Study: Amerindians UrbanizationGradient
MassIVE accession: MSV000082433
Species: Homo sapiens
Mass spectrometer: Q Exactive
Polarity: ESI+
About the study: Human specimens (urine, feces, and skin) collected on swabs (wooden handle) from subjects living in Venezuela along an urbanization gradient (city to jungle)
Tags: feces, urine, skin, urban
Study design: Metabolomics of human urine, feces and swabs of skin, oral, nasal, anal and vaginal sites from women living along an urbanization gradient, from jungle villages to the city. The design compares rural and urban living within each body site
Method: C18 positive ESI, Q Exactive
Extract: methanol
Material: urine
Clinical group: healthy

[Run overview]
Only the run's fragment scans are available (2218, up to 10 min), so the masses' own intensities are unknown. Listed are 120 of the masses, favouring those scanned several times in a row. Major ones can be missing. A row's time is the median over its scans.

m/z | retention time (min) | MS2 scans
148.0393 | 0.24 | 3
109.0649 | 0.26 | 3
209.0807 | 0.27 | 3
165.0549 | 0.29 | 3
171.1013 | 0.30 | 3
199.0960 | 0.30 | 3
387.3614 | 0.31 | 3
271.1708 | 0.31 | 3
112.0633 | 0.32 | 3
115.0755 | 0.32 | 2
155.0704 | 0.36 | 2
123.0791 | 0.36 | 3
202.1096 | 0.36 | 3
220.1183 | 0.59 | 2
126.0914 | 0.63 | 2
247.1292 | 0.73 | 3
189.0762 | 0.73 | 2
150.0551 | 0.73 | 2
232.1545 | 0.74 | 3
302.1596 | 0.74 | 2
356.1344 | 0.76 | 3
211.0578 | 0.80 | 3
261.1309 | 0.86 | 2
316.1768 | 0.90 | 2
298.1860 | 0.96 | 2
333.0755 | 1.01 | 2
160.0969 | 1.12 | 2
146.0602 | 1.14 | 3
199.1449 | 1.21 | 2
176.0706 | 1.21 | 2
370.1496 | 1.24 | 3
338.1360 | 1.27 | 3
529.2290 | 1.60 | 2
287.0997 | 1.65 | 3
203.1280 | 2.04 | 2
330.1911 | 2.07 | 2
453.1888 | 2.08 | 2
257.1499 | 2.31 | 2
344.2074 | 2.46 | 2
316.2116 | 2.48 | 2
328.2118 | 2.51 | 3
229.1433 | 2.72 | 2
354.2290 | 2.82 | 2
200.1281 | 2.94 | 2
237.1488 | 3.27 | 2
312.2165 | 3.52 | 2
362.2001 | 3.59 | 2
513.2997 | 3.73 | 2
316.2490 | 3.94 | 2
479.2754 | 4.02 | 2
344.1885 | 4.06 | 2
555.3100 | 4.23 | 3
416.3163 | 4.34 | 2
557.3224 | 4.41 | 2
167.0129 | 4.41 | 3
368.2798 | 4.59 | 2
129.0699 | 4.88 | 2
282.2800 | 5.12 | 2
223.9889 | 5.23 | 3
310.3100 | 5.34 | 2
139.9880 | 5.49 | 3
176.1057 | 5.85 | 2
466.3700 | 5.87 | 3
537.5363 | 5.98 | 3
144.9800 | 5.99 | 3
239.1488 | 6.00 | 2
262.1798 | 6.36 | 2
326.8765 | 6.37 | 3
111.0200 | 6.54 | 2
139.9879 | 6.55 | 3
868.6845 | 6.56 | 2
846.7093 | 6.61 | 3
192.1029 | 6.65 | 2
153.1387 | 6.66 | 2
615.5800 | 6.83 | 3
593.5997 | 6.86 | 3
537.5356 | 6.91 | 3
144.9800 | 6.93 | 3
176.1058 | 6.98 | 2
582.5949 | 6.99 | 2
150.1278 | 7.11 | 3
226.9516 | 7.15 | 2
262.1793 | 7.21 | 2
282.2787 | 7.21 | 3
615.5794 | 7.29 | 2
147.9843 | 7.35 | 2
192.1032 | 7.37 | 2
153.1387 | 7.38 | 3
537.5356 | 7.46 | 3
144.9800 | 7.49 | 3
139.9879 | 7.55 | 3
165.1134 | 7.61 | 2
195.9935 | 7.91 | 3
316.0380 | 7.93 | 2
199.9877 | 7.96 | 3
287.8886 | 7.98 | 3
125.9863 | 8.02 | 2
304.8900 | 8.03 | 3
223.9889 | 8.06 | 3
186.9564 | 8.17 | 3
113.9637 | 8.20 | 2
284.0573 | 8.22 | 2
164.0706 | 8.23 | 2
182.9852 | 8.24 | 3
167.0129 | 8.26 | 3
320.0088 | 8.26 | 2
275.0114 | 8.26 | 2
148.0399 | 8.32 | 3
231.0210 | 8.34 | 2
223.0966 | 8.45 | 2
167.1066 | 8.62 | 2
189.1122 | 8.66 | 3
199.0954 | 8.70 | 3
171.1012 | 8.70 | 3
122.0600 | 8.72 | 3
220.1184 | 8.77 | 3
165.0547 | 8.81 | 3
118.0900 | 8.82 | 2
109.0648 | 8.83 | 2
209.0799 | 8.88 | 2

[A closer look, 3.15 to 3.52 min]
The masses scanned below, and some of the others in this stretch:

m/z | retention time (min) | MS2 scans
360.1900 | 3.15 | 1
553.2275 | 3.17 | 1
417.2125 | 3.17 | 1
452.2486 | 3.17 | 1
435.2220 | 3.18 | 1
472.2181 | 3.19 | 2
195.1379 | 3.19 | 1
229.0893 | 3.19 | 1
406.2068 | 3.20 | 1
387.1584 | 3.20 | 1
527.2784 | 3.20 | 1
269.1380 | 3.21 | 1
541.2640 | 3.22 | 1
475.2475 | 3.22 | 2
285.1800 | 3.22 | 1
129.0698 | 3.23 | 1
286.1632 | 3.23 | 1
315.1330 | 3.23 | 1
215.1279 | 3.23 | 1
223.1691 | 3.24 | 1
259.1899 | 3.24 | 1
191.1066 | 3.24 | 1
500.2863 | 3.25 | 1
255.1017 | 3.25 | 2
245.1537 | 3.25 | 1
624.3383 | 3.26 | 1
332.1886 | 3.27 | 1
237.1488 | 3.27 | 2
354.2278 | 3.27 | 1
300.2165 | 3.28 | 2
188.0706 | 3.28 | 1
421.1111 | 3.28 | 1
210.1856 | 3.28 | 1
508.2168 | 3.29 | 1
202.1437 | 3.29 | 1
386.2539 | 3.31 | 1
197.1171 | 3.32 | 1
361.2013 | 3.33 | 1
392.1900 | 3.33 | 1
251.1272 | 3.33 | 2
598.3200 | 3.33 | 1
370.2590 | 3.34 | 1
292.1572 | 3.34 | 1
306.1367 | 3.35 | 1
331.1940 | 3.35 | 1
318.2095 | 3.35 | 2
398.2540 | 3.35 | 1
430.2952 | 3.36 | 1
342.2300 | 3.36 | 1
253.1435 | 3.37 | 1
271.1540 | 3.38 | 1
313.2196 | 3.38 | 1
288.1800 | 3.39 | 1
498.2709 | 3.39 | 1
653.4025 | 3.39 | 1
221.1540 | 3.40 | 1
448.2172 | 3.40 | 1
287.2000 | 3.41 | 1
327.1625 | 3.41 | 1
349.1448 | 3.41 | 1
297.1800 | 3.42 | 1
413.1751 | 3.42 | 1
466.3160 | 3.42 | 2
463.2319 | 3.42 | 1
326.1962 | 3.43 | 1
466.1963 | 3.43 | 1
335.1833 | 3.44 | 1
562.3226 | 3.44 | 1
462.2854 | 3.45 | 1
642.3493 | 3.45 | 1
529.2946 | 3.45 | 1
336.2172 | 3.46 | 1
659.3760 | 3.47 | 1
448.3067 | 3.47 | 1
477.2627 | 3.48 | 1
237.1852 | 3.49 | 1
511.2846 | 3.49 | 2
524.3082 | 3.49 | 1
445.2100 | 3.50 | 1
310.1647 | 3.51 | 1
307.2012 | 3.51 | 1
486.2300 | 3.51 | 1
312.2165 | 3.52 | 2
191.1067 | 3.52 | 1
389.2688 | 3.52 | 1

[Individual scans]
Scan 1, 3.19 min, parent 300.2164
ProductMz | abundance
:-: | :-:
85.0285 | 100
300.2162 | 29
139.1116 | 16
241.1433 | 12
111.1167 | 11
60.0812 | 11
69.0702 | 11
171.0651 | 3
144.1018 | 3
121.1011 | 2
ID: [M+H]+ of CAR 9:1, C16H29NO4 (rule-based lipid annotation).
Assigned peaks: 60.0812 C3H10N+ | 69.0702 C5H9+ | 85.0285 C4H5O2+ | 111.1167 C8H15+ | 139.1116 C9H15O+ | 241.1433 C13H21O4+ (loss of C3H9N) | 300.2162 C16H30NO4+ precursor

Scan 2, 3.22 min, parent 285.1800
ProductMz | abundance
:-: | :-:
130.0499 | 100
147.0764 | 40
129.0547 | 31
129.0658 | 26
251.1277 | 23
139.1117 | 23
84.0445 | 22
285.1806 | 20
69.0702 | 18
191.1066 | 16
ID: The ion is C14H25N2O4+. (p = 1.00). Likely class: Carboxylic acids and derivatives.
Assigned peaks: 69.0702 C5H9+ | 84.0445 C4H6NO+ | 129.0547 C6H9O3+ | 129.0658 C5H9N2O2+ | 130.0499 C5H8NO3+ | 139.1117 C9H15O+ | 147.0764 C5H11N2O3+ | 191.1066 C12H15O2+ | 285.1806 C14H25N2O4+ precursor

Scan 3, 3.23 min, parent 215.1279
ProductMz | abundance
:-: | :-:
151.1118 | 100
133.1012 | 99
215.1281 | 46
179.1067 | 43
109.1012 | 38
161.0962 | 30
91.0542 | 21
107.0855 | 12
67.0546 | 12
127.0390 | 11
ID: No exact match. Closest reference: Dodecanedioic acid, O=C(O)CCCCCCCCCCC(=O)O ([M+H]+ 231.1591), shifted by -16.0313 (-CH4). Formula C11H18O4, [M+H]+. The formula is firmer than the structure.
Assigned peaks: 67.0546 C5H7+ | 91.0542 C7H7+ | 107.0855 C8H11+ | 109.1012 C8H13+ | 133.1012 C10H13+ | 151.1118 C10H15O+ (loss of CH2O2 + H2O) | 161.0962 C11H13O+ (loss of 3 H2O) | 179.1067 C11H15O2+ (loss of 2 H2O) | 215.1281 C11H19O4+ precursor

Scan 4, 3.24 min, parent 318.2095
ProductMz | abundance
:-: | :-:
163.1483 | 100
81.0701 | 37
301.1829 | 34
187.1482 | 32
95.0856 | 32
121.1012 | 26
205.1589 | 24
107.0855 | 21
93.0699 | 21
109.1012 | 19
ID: Ion C16H32NO3S+, likely [M+NH4]+ of C16H28O3S; structure open. (p = 0.84).
Assigned peaks: 81.0701 C6H9+ | 93.0699 C7H9+ | 95.0856 C7H11+ | 107.0855 C8H11+ | 109.1012 C8H13+ | 121.1012 C9H13+ | 163.1483 C12H19+ | 187.1482 C14H19+ | 205.1589 C14H21O+ | 301.1829 C16H29O3S+ (loss of NH3)

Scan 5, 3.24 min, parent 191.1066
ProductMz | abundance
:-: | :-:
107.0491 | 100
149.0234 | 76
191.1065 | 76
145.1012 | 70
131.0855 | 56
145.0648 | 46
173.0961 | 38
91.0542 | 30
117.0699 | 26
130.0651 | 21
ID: The ion is C12H15O2+. (p = 1.00).
Assigned peaks: 91.0542 C7H7+ | 107.0491 C7H7O+ (loss of C5H8O) | 117.0699 C9H9+ (loss of C3H6O2) | 131.0855 C10H11+ (loss of C2H4O2) | 145.0648 C10H9O+ (loss of C2H6O) | 145.1012 C11H13+ (loss of CH2O2) | 173.0961 C12H13O+ (loss of H2O) | 191.1065 C12H15O2+ precursor

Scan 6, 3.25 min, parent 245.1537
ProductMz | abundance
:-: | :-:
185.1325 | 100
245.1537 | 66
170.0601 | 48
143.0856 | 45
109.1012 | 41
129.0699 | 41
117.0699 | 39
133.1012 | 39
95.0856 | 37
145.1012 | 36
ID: The ion is C16H21O2+. (p = 1.00).
Assigned peaks: 95.0856 C7H11+ | 109.1012 C8H13+ | 117.0699 C9H9+ | 129.0699 C10H9+ | 133.1012 C10H13+ | 143.0856 C11H11+ | 145.1012 C11H13+ | 185.1325 C14H17+ (loss of C2H4O2) | 245.1537 C16H21O2+ precursor

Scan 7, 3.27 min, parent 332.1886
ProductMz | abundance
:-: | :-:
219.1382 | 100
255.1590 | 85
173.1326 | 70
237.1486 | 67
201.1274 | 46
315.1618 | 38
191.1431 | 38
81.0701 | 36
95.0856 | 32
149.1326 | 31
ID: The ion is C16H30NO4S+. (p = 0.90).
Assigned peaks: 81.0701 C6H9+ | 95.0856 C7H11+ | 149.1326 C11H17+ | 173.1326 C13H17+ | 191.1431 C13H19O+ | 201.1274 C14H17O+ | 219.1382 C14H19O2+ | 237.1486 C14H21O3+ | 255.1590 C14H23O4+ (loss of C2H7NS) | 315.1618 C16H27O4S+ (loss of NH3)

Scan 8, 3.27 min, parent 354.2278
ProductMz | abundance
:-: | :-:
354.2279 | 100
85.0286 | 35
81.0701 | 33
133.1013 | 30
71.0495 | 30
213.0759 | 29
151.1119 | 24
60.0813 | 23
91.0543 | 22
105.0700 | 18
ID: Lipid: CAR 12:3;O (C19H31NO5, [M+H]+).
Assigned peaks: 60.0813 C3H10N+ | 71.0495 C4H7O+ | 81.0701 C6H9+ | 85.0286 C4H5O2+ | 91.0543 C7H7+ | 105.0700 C8H9+ | 133.1013 C10H13+ | 151.1119 C10H15O+ | 213.0759 C10H13O5+ | 354.2279 C19H32NO5+ precursor

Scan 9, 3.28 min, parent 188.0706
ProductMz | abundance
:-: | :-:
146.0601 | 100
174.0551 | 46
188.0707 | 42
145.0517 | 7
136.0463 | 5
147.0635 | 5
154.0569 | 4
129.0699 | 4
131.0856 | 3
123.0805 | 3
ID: The ion is C11H10NO2+. (p = 1.00).
Assigned peaks: 146.0601 C9H8NO+ (loss of C2H2O) | 174.0551 C10H8NO2+ (loss of CH2) | 188.0707 C11H10NO2+ precursor

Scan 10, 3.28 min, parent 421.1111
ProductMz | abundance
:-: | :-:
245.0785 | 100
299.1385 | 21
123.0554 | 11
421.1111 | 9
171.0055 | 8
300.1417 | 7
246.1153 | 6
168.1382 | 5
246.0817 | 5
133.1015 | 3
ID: The ion is C18H22NaO10+. This ion alone may not settle the call. (p = 0.91).
Assigned peaks: 245.0785 C12H14NaO4+ | 421.1111 C18H22NaO10+ precursor

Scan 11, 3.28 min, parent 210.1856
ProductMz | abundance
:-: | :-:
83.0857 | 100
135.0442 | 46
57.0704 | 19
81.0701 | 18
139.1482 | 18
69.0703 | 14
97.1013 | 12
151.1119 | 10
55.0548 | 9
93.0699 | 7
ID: Tentative composition C13H24NO+. (p = 0.67).
Assigned peaks: 55.0548 C4H7+ | 57.0704 C4H9+ | 69.0703 C5H9+ | 81.0701 C6H9+ | 83.0857 C6H11+ | 93.0699 C7H9+ | 97.1013 C7H13+ | 139.1482 C10H19+ (loss of C3H5NO) | 151.1119 C10H15O+ (loss of C3H9N)

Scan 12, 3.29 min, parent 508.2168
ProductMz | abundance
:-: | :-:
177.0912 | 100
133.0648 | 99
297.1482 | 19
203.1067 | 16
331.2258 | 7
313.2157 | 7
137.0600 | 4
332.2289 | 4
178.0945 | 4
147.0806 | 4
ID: Ion C25H34NO10+, likely [M+NH4]+ of C25H30O10; structure open. (p = 0.99).
Assigned peaks: 133.0648 C9H9O+ | 137.0600 C8H9O2+ | 177.0912 C11H13O2+ | 203.1067 C13H15O2+ | 297.1482 C19H21O3+ | 313.2157 C21H29O2+ | 331.2258 C21H31O3+

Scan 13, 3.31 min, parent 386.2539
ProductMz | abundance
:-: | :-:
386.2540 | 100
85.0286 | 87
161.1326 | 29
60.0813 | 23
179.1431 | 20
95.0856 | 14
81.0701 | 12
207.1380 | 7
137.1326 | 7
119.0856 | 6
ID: Fragments are those of a acylcarnitine. Mass fits CAR 13:2;O2, C20H35NO6, as [M+H]+.
Assigned peaks: 60.0813 C3H10N+ | 81.0701 C6H9+ | 85.0286 C4H5O2+ | 95.0856 C7H11+ | 119.0856 C9H11+ | 137.1326 C10H17+ | 161.1326 C12H17+ | 179.1431 C12H19O+ | 207.1380 C13H19O2+ | 386.2540 C20H36NO6+ precursor

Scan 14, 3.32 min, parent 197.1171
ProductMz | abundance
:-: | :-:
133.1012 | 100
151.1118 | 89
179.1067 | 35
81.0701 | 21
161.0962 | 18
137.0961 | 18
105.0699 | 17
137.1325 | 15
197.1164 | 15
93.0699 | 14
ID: Ion C11H17O3+, likely [M+H]+ of C11H16O3; structure open. (p = 0.75).
Assigned peaks: 81.0701 C6H9+ | 93.0699 C7H9+ | 105.0699 C8H9+ (loss of C3H8O3) | 133.1012 C10H13+ (loss of CH2O2 + H2O) | 137.0961 C9H13O+ (loss of C2H4O2) | 151.1118 C10H15O+ (loss of CH2O2) | 161.0962 C11H13O+ (loss of 2 H2O) | 179.1067 C11H15O2+ (loss of H2O) | 197.1164 C11H17O3+ precursor

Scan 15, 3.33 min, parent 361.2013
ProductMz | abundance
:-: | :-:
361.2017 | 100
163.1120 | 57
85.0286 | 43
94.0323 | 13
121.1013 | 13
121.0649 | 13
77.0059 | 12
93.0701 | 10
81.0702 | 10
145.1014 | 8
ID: Ion C21H29O5+, likely [M+H]+ of C21H28O5; structure open. (p = 0.96).
Assigned peaks: 81.0702 C6H9+ | 85.0286 C4H5O2+ | 93.0701 C7H9+ | 121.0649 C8H9O+ | 121.1013 C9H13+ | 145.1014 C11H13+ | 163.1120 C11H15O+ | 361.2017 C21H29O5+ precursor
Possible structures for C21H28O5 [M+H]+ (probability): Cortisone, CC12CCC(=O)C=C1CCC1C2C(=O)CC2(C)C1CCC2(O)C(=O)CO (0.33) | CC12CCC(=O)C=C1CCC1C2C(=O)CC2(C)C(C(=O)CO)CCC12O (0.05) | CC(=O)C1CCC2C3CCC4=CC(=O)C(O)(O)CC4(C)C3C(=O)CC12C (0.05) | not listed (0.57)

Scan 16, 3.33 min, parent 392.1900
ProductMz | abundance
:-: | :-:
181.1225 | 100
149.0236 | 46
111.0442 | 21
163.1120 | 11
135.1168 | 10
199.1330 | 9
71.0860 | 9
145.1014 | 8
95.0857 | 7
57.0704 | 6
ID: Ion C17H30NO9+, likely [M+NH4]+ of C17H26O9; structure open. (p = 0.96).
Assigned peaks: 57.0704 C4H9+ | 71.0860 C5H11+ | 95.0857 C7H11+ | 111.0442 C6H7O2+ | 135.1168 C10H15+ | 145.1014 C11H13+ | 149.0236 C8H5O3+ | 163.1120 C11H15O+ | 181.1225 C11H17O2+ | 199.1330 C11H19O3+

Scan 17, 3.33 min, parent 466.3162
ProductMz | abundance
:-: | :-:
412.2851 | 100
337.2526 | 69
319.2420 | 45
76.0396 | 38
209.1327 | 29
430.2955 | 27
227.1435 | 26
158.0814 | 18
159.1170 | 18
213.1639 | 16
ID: Putatively glycocholic acid (C26H43NO6, [M+H]+): CC(CCC(=O)NCC(=O)O)C1CCC2C3C(O)CC4CC(O)CCC4(C)C3CC(O)C12C. Compound class: Lipids and lipid-like molecules / Steroids and steroid derivatives.
Assigned peaks: 76.0396 C2H6NO2+ | 158.0814 C7H12NO3+ from *C(C)CCC(=O)NCC(=O)O | 159.1170 C12H15+ | 209.1327 C16H17+ | 213.1639 C16H21+ | 227.1435 C16H19O+ | 319.2420 C24H31+ | 337.2526 C24H33O+ | 412.2851 C26H38NO3+ (loss of 3 H2O) | 430.2955 C26H40NO4+ (loss of 2 H2O)

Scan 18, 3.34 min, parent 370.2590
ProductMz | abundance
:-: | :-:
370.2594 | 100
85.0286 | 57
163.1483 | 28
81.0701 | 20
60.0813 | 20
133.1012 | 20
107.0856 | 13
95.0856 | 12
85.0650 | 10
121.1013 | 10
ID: Level 3: CAR 13:2;O | C20H35NO5 | [M+H]+.
Assigned peaks: 60.0813 C3H10N+ | 81.0701 C6H9+ | 85.0286 C4H5O2+ | 85.0650 C5H9O+ | 95.0856 C7H11+ | 107.0856 C8H11+ | 121.1013 C9H13+ | 133.1012 C10H13+ | 163.1483 C12H19+ | 370.2594 C20H36NO5+ precursor

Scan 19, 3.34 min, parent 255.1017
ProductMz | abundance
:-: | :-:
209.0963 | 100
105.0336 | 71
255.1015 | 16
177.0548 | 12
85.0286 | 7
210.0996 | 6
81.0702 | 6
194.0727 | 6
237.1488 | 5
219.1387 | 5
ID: Tentative: Ketoprofen (C16H14O3, [M+H]+), CC(C(=O)O)c1cccc(C(=O)c2ccccc2)c1, or a close isomer. Belongs to Benzenoids / Benzene and substituted derivatives.
Assigned peaks: 105.0336 C7H5O+ | 177.0548 C10H9O3+ (loss of C6H6) | 209.0963 C15H13O+ (loss of CH2O2) | 255.1015 C16H15O3+ precursor

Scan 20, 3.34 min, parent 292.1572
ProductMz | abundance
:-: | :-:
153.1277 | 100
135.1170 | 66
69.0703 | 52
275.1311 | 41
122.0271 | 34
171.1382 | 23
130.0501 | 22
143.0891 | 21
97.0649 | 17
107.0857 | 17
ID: The ion is C13H26NO4S+. (p = 0.99). Likely class: Carboxylic acids and derivatives.
Assigned peaks: 69.0703 C5H9+ | 97.0649 C6H9O+ | 107.0857 C8H11+ | 122.0271 C3H8NO2S+ | 130.0501 C5H8NO3+ | 135.1170 C10H15+ | 143.0891 C8H15S+ | 153.1277 C10H17O+ | 171.1382 C10H19O2+ | 275.1311 C13H23O4S+ (loss of NH3)

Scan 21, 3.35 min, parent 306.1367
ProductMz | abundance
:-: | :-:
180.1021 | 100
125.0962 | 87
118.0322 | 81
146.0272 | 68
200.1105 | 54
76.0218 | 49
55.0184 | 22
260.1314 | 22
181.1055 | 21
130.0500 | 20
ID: Ion C13H24NO5S+, likely [M+H]+ of C13H23NO5S; structure open. (p = 0.97). Likely class: Carboxylic acids and derivatives.
Assigned peaks: 55.0184 C3H3O+ | 76.0218 C2H6NS+ | 118.0322 C4H8NOS+ | 125.0962 C8H13O+ | 130.0500 C5H8NO3+ | 146.0272 C5H8NO2S+ | 180.1021 C10H14NO2+ | 200.1105 C10H18NOS+ | 260.1314 C12H22NO3S+ (loss of CH2O2)

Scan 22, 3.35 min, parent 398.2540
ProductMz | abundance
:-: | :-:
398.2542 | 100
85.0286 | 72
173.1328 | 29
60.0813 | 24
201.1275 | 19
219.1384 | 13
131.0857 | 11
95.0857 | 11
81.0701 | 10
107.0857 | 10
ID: Lipid: CAR 14:3;O2 (C21H35NO6, [M+H]+).
Assigned peaks: 60.0813 C3H10N+ | 81.0701 C6H9+ | 85.0286 C4H5O2+ | 95.0857 C7H11+ | 107.0857 C8H11+ | 131.0857 C10H11+ | 173.1328 C13H17+ | 201.1275 C14H17O+ | 219.1384 C14H19O2+ | 398.2542 C21H36NO6+ precursor

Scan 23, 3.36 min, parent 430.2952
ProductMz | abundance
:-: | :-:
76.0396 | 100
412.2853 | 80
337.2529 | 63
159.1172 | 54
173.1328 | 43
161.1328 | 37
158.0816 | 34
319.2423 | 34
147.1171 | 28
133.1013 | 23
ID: Comes out with scan 17, and the two masses fit one molecule, C26H43NO6, as [M+H]+ there and [M+H-2H2O]+ here. That would make the ion C26H40NO4+.
Assigned peaks: 76.0396 C2H6NO2+ | 133.1013 C10H13+ | 147.1171 C11H15+ | 158.0816 C7H12NO3+ | 159.1172 C12H15+ | 161.1328 C12H17+ | 173.1328 C13H17+ | 319.2423 C24H31+ | 337.2529 C24H33O+ (loss of C2H7NO3) | 412.2853 C26H38NO3+ (loss of H2O)

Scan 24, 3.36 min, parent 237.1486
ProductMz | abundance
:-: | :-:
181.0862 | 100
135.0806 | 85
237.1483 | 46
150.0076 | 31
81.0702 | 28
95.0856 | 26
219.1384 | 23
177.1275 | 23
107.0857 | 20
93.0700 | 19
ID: The ion is C14H21O3+. (p = 0.99).
Assigned peaks: 81.0702 C6H9+ | 93.0700 C7H9+ | 95.0856 C7H11+ | 107.0857 C8H11+ | 135.0806 C9H11O+ | 177.1275 C12H17O+ (loss of C2H4O2) | 181.0862 C10H13O3+ (loss of C4H8) | 219.1384 C14H19O2+ (loss of H2O) | 237.1483 C14H21O3+ precursor

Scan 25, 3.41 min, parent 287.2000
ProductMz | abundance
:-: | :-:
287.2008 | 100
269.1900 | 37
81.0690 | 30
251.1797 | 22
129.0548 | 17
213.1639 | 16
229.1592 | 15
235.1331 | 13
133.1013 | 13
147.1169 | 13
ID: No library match. No confident formula. Neutral losses: H2O to 269.1900, 2 H2O to 251.1797. Small ions: 147.1169 C11H15+, 133.1013 C10H13+.

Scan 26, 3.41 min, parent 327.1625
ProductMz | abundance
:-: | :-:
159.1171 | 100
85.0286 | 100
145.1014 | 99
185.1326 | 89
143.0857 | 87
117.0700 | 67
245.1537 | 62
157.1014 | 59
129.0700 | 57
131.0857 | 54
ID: Tentative composition C17H27O4S+. This ion alone may not settle the call. (p = 0.55).
Assigned peaks: 85.0286 C4H5O2+ | 117.0700 C9H9+ | 129.0700 C10H9+ | 131.0857 C10H11+ | 143.0857 C11H11+ | 145.1014 C11H13+ | 157.1014 C12H13+ | 159.1171 C12H15+ | 185.1326 C14H17+ | 245.1537 C16H21O2+

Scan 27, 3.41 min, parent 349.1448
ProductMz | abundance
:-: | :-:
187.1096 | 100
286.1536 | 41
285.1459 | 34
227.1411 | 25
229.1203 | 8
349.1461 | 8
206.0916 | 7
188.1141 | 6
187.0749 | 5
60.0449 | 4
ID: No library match. Tentative formulas, best first: C17H26NaO4S+, score 0.09.

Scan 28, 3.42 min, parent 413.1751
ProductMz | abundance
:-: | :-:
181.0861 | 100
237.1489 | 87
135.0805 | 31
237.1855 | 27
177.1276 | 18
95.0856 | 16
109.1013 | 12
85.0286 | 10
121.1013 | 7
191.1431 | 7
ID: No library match. Tentative formulas, best first: C27H25O4+, score 0.62; C19H29N2O6S+, score 0.15. If C27H25O4+: assigned ions: 181.0861 C10H13O3+, 177.1276 C12H17O+, 135.0805 C9H11O+, 121.1013 C9H13+, 109.1013 C8H13+, 95.0856 C7H11+, 85.0286 C4H5O2+.

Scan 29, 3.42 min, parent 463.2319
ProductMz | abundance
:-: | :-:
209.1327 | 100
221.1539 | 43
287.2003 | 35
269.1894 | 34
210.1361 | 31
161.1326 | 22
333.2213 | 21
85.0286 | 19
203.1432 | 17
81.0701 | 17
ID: Ion C25H35O8+, likely [M+H]+ of C25H34O8; structure open. (p = 0.74).
Assigned peaks: 81.0701 C6H9+ | 85.0286 C4H5O2+ | 161.1326 C12H17+ | 203.1432 C14H19O+ | 209.1327 C16H17+ | 221.1539 C14H21O2+ | 269.1894 C19H25O+ | 287.2003 C19H27O2+ | 333.2213 C24H29O+
Possible structures for C25H34O8 [M+H]+ (probability): 6-dehydrotestosterone 17-glucosiduronic acid, CC12CCC(=O)C=C1C=CC1C2CCC2(C)C(OC3OC(C(=O)O)C(O)C(O)C3O)CCC12 (0.07) | CC12CCC3C(CC=C4C=C(OC5OC(C(=O)O)C(O)C(O)C5O)CCC43C)C1CCC2=O (0.05) | not listed (0.88)

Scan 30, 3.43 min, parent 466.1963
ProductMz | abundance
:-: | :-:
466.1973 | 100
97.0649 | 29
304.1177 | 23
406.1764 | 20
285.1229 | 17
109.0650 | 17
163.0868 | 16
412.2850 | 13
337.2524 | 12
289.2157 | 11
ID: Tentative composition C25H28N3O6+. (p = 0.70).
Assigned peaks: 97.0649 C6H9O+ | 109.0650 C7H9O+ | 163.0868 C9H11N2O+ | 285.1229 C16H17N2O3+ | 304.1177 C16H18NO5+ | 406.1764 C23H24N3O4+ (loss of C2H4O2) | 466.1973 C25H28N3O6+ precursor
Possible structures for C25H27N3O6 [M+H]+ (probability): Uroerythrin, C=CC1=C(C)C(=O)N=C1C=c1[nH]c(=Cc2[nH]c(O)c(C)c2CCC(=O)O)c(CCC(=O)O)c1C (0.27) | C=CC1=C(C)C(=Cc2[nH]c(C=C3NC(=O)C(C)=C3CCC(=O)O)c(CCC(=O)O)c2C)NC1=O (0.18) | not listed (0.55)

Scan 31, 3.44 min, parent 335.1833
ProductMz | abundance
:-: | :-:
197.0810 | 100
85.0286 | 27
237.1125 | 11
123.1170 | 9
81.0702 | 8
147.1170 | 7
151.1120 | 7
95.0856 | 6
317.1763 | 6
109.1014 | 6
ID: Ion C19H27O5+, likely [M+H]+ of C19H26O5; structure open. (p = 0.81).
Assigned peaks: 81.0702 C6H9+ | 85.0286 C4H5O2+ | 95.0856 C7H11+ | 109.1014 C8H13+ | 123.1170 C9H15+ | 147.1170 C11H15+ | 151.1120 C10H15O+ | 197.0810 C10H13O4+ | 237.1125 C13H17O4+ (loss of C6H10O) | 317.1763 C19H25O4+ (loss of H2O)
Possible structures for C19H26O5 [M+H]+ (probability): COc1c(O)c(C)c(CC=C(C)CCC=C(C)C=O)c(O)c1OC (in silico) (0.15) | not listed (0.85)

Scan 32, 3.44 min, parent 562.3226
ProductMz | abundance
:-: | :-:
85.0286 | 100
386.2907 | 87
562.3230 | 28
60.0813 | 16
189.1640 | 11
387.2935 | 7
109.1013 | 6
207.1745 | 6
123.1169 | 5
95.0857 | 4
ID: Ion C27H48NO11+, likely [M+H]+ of C27H47NO11; structure open. (p = 0.81).
Assigned peaks: 60.0813 C3H10N+ | 85.0286 C4H5O2+ | 95.0857 C7H11+ | 109.1013 C8H13+ | 123.1169 C9H15+ | 189.1640 C14H21+ | 207.1745 C14H23O+ | 386.2907 C21H40NO5+ | 562.3230 C27H48NO11+ precursor

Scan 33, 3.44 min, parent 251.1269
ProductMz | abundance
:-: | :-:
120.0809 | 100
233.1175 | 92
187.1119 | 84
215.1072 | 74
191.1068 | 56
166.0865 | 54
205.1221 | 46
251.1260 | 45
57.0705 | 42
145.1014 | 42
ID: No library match. No confident formula. Neutral losses: H2O to 233.1175, CH2O2 to 205.1221, C2H4O2 to 191.1068, CH2O2 + H2O to 187.1119. Small ions: 145.1014 C11H13+, 120.0809 C8H10N+, 57.0705 C4H9+. Commonly read as 120.0809 (phenylalanine immonium), though other structures fit.

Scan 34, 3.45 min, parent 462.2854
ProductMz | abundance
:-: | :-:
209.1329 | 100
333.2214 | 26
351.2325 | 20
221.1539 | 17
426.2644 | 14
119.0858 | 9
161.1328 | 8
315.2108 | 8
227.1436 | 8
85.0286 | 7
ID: Ion C26H40NO6+, likely [M+H]+ of C26H39NO6; structure open. (p = 0.79). Likely class: Steroids and steroid derivatives.
Assigned peaks: 85.0286 C4H5O2+ | 119.0858 C9H11+ | 161.1328 C12H17+ | 209.1329 C16H17+ | 221.1539 C14H21O2+ | 227.1436 C16H19O+ | 315.2108 C24H27+ | 333.2214 C24H29O+ | 351.2325 C24H31O2+ | 426.2644 C26H36NO4+ (loss of 2 H2O)
Possible structures for C26H39NO6 [M+H]+ (probability): CC(CCC(=O)NCC(=O)O)C1CCC2C3C(O)CC4=CC(=O)CCC4(C)C3CC(O)C12C (in silico) (0.10) | not listed (0.90)

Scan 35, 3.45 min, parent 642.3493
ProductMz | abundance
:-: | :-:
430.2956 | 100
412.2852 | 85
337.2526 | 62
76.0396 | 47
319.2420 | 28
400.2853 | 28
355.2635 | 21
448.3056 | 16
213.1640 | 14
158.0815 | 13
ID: Tentatively CC(CCC(=O)NCC(=O)O)C1CCC2C3C(O)CC4CC(OC5OC(C(=O)O)C(O)C(O)C5O)CCC4(C)C3CC(O)C12C or a related isomer (C32H51NO12, [M+H]+). (p = 0.52). Likely class: Steroids and steroid derivatives.
Assigned peaks: 76.0396 C2H6NO2+ | 158.0815 C7H12NO3+ | 213.1640 C16H21+ | 319.2420 C24H31+ | 337.2526 C24H33O+ | 355.2635 C24H35O2+ | 400.2853 C25H38NO3+ | 412.2852 C26H38NO3+ | 430.2956 C26H40NO4+ | 448.3056 C26H42NO5+
Possible structures for C32H51NO12 [M+H]+ (probability): CC(CCC(=O)NCC(=O)O)C1CCC2C3C(O)CC4CC(OC5OC(C(=O)O)C(O)C(O)C5O)CCC4(C)C3CC(O)C12C (0.09) | CC(CCC(=O)NCC(=O)O)C1CCC2C3CCC4CC(OC5OC(C(=O)O)C(O)C(O)C5O)CC(O)C4(C)C3CC(O)C12C (0.04) | CC(CCC(=O)NCC(=O)O)C1CCC2C3C(O)CC4CC(O)CCC4(C)C3CC(OC3OC(C(=O)O)C(O)C(O)C3O)C12C (in silico) (0.03) | not listed (0.84)

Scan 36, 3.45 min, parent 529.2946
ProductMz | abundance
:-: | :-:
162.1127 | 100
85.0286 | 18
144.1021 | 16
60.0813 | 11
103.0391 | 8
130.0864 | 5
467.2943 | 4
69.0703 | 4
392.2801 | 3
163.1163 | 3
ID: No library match. Tentative formulas, best first: C26H45N2O7S+, score 0.45. Small ions: 162.1127 C7H16NO3+, 144.1021 C7H14NO2+, 103.0391 C4H7O3+, 85.0286 C4H5O2+, 60.0813 C3H10N+. Commonly read as 85.0286 (the acylcarnitine marker), though other structures fit.

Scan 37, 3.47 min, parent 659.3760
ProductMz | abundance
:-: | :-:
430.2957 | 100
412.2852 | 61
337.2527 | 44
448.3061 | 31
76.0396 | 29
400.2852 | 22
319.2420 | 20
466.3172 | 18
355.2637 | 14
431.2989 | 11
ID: Appears at about the same time as scan 35, and the two masses fit one molecule, C32H51NO12, as [M+H]+ there and [M+NH4]+ here. That would make the ion C32H55N2O12+.
Assigned peaks: 76.0396 C2H6NO2+ | 319.2420 C24H31+ | 337.2527 C24H33O+ | 355.2637 C24H35O2+ | 400.2852 C25H38NO3+ | 430.2957 C26H40NO4+ | 448.3061 C26H42NO5+ | 466.3172 C26H44NO6+
Possible structures for C32H51NO12 [M+NH4]+ (probability): CC(CCC(=O)NCC(=O)O)C1CCC2C3CCC4CC(OC5OC(C(=O)O)C(O)C(O)C5O)CC(O)C4(C)C3CC(O)C12C (0.05) | CC(CCC(=O)NCC(=O)O)C1CCC2C3C(O)CC4CC(OC5OC(C(=O)O)C(O)C(O)C5O)CCC4(C)C3CC(O)C12C (0.04) | CC(CCC(=O)NCC(=O)O)C1CCC2C3C(OC4OC(C(=O)O)C(O)C(O)C4O)C(O)C4CC(O)CCC4(C)C3CCC12C (in silico) (0.03) | not listed (0.88)

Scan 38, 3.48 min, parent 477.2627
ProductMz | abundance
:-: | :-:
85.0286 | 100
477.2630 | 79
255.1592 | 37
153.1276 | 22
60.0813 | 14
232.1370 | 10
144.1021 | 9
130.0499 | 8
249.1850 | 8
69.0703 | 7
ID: Ion C22H41N2O7S+, likely [M+H]+ of C22H40N2O7S; structure open. (p = 0.84).
Assigned peaks: 60.0813 C3H10N+ | 69.0703 C5H9+ | 85.0286 C4H5O2+ | 130.0499 C5H8NO3+ | 144.1021 C7H14NO2+ | 153.1276 C10H17O+ | 232.1370 C11H22NO2S+ | 249.1850 C16H25O2+ | 255.1592 C14H23O4+ | 477.2630 C22H41N2O7S+ precursor
Possible structures for C22H40N2O7S [M+H]+ (probability): CCCCCCCC(CC(=O)OC(CC(=O)[O-])C[N+](C)(C)C)SCC(NC(C)=O)C(=O)O (in silico) (0.13) | not listed (0.87)

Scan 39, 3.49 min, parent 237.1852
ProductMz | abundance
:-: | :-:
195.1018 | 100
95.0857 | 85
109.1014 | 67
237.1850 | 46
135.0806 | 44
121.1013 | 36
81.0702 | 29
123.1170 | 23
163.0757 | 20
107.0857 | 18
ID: The ion is C15H25O2+. (p = 1.00).
Assigned peaks: 81.0702 C6H9+ | 95.0857 C7H11+ | 107.0857 C8H11+ | 109.1014 C8H13+ | 121.1013 C9H13+ | 123.1170 C9H15+ | 135.0806 C9H11O+ | 237.1850 C15H25O2+ precursor
Possible structures (probability): farnesoic acid, CC(C)=CCCC(C)=CCCC(C)=CC(=O)O as [M+H]+ (0.07) | CC(=CC(=O)O)CCC1C(C)(C)CCCC1(C)O as [M+H-H2O]+ (0.03) | not listed (0.90)

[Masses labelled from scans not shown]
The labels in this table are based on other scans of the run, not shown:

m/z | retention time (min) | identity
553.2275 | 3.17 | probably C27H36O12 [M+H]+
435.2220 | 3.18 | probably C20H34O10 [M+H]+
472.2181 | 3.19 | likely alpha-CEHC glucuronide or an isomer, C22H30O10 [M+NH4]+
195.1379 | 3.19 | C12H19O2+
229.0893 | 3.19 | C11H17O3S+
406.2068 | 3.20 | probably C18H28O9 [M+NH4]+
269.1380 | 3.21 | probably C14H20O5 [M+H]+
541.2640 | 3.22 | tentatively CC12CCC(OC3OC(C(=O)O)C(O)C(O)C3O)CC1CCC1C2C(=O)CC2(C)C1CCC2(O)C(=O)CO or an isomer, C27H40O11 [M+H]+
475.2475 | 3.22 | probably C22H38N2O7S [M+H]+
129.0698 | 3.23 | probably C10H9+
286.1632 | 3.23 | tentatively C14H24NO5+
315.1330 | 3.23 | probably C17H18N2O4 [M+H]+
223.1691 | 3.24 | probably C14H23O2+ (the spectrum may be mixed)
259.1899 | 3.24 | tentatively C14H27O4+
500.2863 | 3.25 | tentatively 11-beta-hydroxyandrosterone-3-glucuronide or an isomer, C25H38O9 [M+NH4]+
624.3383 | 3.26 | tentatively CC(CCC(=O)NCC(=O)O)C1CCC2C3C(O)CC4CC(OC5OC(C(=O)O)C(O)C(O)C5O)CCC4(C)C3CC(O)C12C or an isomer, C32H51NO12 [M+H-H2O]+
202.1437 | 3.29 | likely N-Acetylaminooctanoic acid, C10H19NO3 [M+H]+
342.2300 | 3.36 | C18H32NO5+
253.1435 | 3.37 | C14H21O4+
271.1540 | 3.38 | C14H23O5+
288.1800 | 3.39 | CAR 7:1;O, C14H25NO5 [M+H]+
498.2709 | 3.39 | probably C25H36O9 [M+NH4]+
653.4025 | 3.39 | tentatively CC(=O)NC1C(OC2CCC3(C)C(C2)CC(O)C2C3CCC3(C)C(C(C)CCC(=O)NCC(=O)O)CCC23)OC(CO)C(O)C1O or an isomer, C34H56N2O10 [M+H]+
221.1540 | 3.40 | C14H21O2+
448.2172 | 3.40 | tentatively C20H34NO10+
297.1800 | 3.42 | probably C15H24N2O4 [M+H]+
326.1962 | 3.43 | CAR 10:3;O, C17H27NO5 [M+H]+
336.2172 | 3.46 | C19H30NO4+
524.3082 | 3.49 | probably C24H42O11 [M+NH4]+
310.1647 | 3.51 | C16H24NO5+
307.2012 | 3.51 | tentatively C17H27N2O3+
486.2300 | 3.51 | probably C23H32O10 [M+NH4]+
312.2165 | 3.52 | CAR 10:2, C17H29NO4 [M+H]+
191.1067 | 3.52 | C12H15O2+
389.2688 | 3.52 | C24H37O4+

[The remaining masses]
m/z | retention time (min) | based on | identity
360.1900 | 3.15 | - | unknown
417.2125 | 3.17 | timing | probably [M+H-H2O]+ of the molecule that gives 435.2220 (C20H34O10)
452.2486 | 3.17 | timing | probably [M+NH4]+ of the molecule that gives 435.2220 (C20H34O10)
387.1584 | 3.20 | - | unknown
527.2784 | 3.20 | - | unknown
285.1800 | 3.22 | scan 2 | C14H25N2O4+
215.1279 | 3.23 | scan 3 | probably C11H18O4 [M+H]+
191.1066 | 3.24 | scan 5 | C12H15O2+
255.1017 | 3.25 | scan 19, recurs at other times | tentatively Ketoprofen or an isomer, C16H14O3 [M+H]+ (perhaps background, or a peak's tail)
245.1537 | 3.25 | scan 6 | C16H21O2+
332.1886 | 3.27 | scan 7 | C16H30NO4S+
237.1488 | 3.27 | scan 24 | C14H21O3+
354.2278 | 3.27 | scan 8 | CAR 12:3;O, C19H31NO5 [M+H]+
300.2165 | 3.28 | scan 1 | CAR 9:1, C16H29NO4 [M+H]+
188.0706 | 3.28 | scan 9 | C11H10NO2+
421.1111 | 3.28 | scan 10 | probably C18H22NaO10+
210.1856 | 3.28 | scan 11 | tentatively C13H24NO+
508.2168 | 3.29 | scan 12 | probably C25H30O10 [M+NH4]+
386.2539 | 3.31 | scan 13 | CAR 13:2;O2, C20H35NO6 [M+H]+
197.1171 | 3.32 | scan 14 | probably C11H16O3 [M+H]+
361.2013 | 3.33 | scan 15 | probably C21H28O5 [M+H]+
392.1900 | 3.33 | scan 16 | probably C17H26O9 [M+NH4]+
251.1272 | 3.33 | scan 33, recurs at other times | unknown (perhaps background, or a peak's tail)
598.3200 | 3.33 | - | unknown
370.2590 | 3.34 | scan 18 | CAR 13:2;O, C20H35NO5 [M+H]+
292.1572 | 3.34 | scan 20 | C13H26NO4S+
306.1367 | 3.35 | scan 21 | probably C13H23NO5S [M+H]+
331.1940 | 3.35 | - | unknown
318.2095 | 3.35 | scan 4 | probably C16H28O3S [M+NH4]+
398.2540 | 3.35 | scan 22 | CAR 14:3;O2, C21H35NO6 [M+H]+
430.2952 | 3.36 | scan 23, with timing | probably [M+H-2H2O]+ of the molecule that gives 466.3160 (putatively glycocholic acid)
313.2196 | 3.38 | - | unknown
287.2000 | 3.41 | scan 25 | unknown
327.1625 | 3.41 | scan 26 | tentatively C17H27O4S+
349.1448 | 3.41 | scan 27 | unknown
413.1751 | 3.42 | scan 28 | unknown
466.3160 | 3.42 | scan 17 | putatively glycocholic acid, C26H43NO6 [M+H]+
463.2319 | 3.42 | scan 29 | probably C25H34O8 [M+H]+
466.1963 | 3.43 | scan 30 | tentatively C25H28N3O6+
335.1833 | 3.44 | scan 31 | probably C19H26O5 [M+H]+
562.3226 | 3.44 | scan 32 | probably C27H47NO11 [M+H]+
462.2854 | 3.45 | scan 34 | probably C26H39NO6 [M+H]+
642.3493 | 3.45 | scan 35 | tentatively CC(CCC(=O)NCC(=O)O)C1CCC2C3C(O)CC4CC(OC5OC(C(=O)O)C(O)C(O)C5O)CCC4(C)C3CC(O)C12C or an isomer, C32H51NO12 [M+H]+
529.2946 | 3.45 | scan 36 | unknown
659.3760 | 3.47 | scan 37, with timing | probably [M+NH4]+ of the molecule that gives 642.3493 (C32H51NO12)
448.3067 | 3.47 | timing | probably [M+H-H2O]+ of the molecule that gives 466.3160 (putatively glycocholic acid)
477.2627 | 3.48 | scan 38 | probably C22H40N2O7S [M+H]+
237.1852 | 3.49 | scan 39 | C15H25O2+
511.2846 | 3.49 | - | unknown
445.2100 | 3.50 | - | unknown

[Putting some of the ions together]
- At 3.18 min, 3 masses probably come from one molecule, C20H34O10: 435.2220 [M+H]+, 452.2486 [M+NH4]+ and 417.2125 [M+H-H2O]+.
- At 3.42 min, 3 masses probably come from one molecule, putatively glycocholic acid (C26H43NO6): 466.3160 [M+H]+, 448.3067 [M+H-H2O]+ and 430.2952 [M+H-2H2O]+.
- At 3.45 min, 2 masses probably come from one molecule, tentatively CC(CCC(=O)NCC(=O)O)C1CCC2C3C(O)CC4CC(OC5OC(C(=O)O)C(O)C(O)C5O)CCC4(C)C3CC(O)C12C or an isomer (C32H51NO12): 642.3493 [M+H]+ and 659.3760 [M+NH4]+.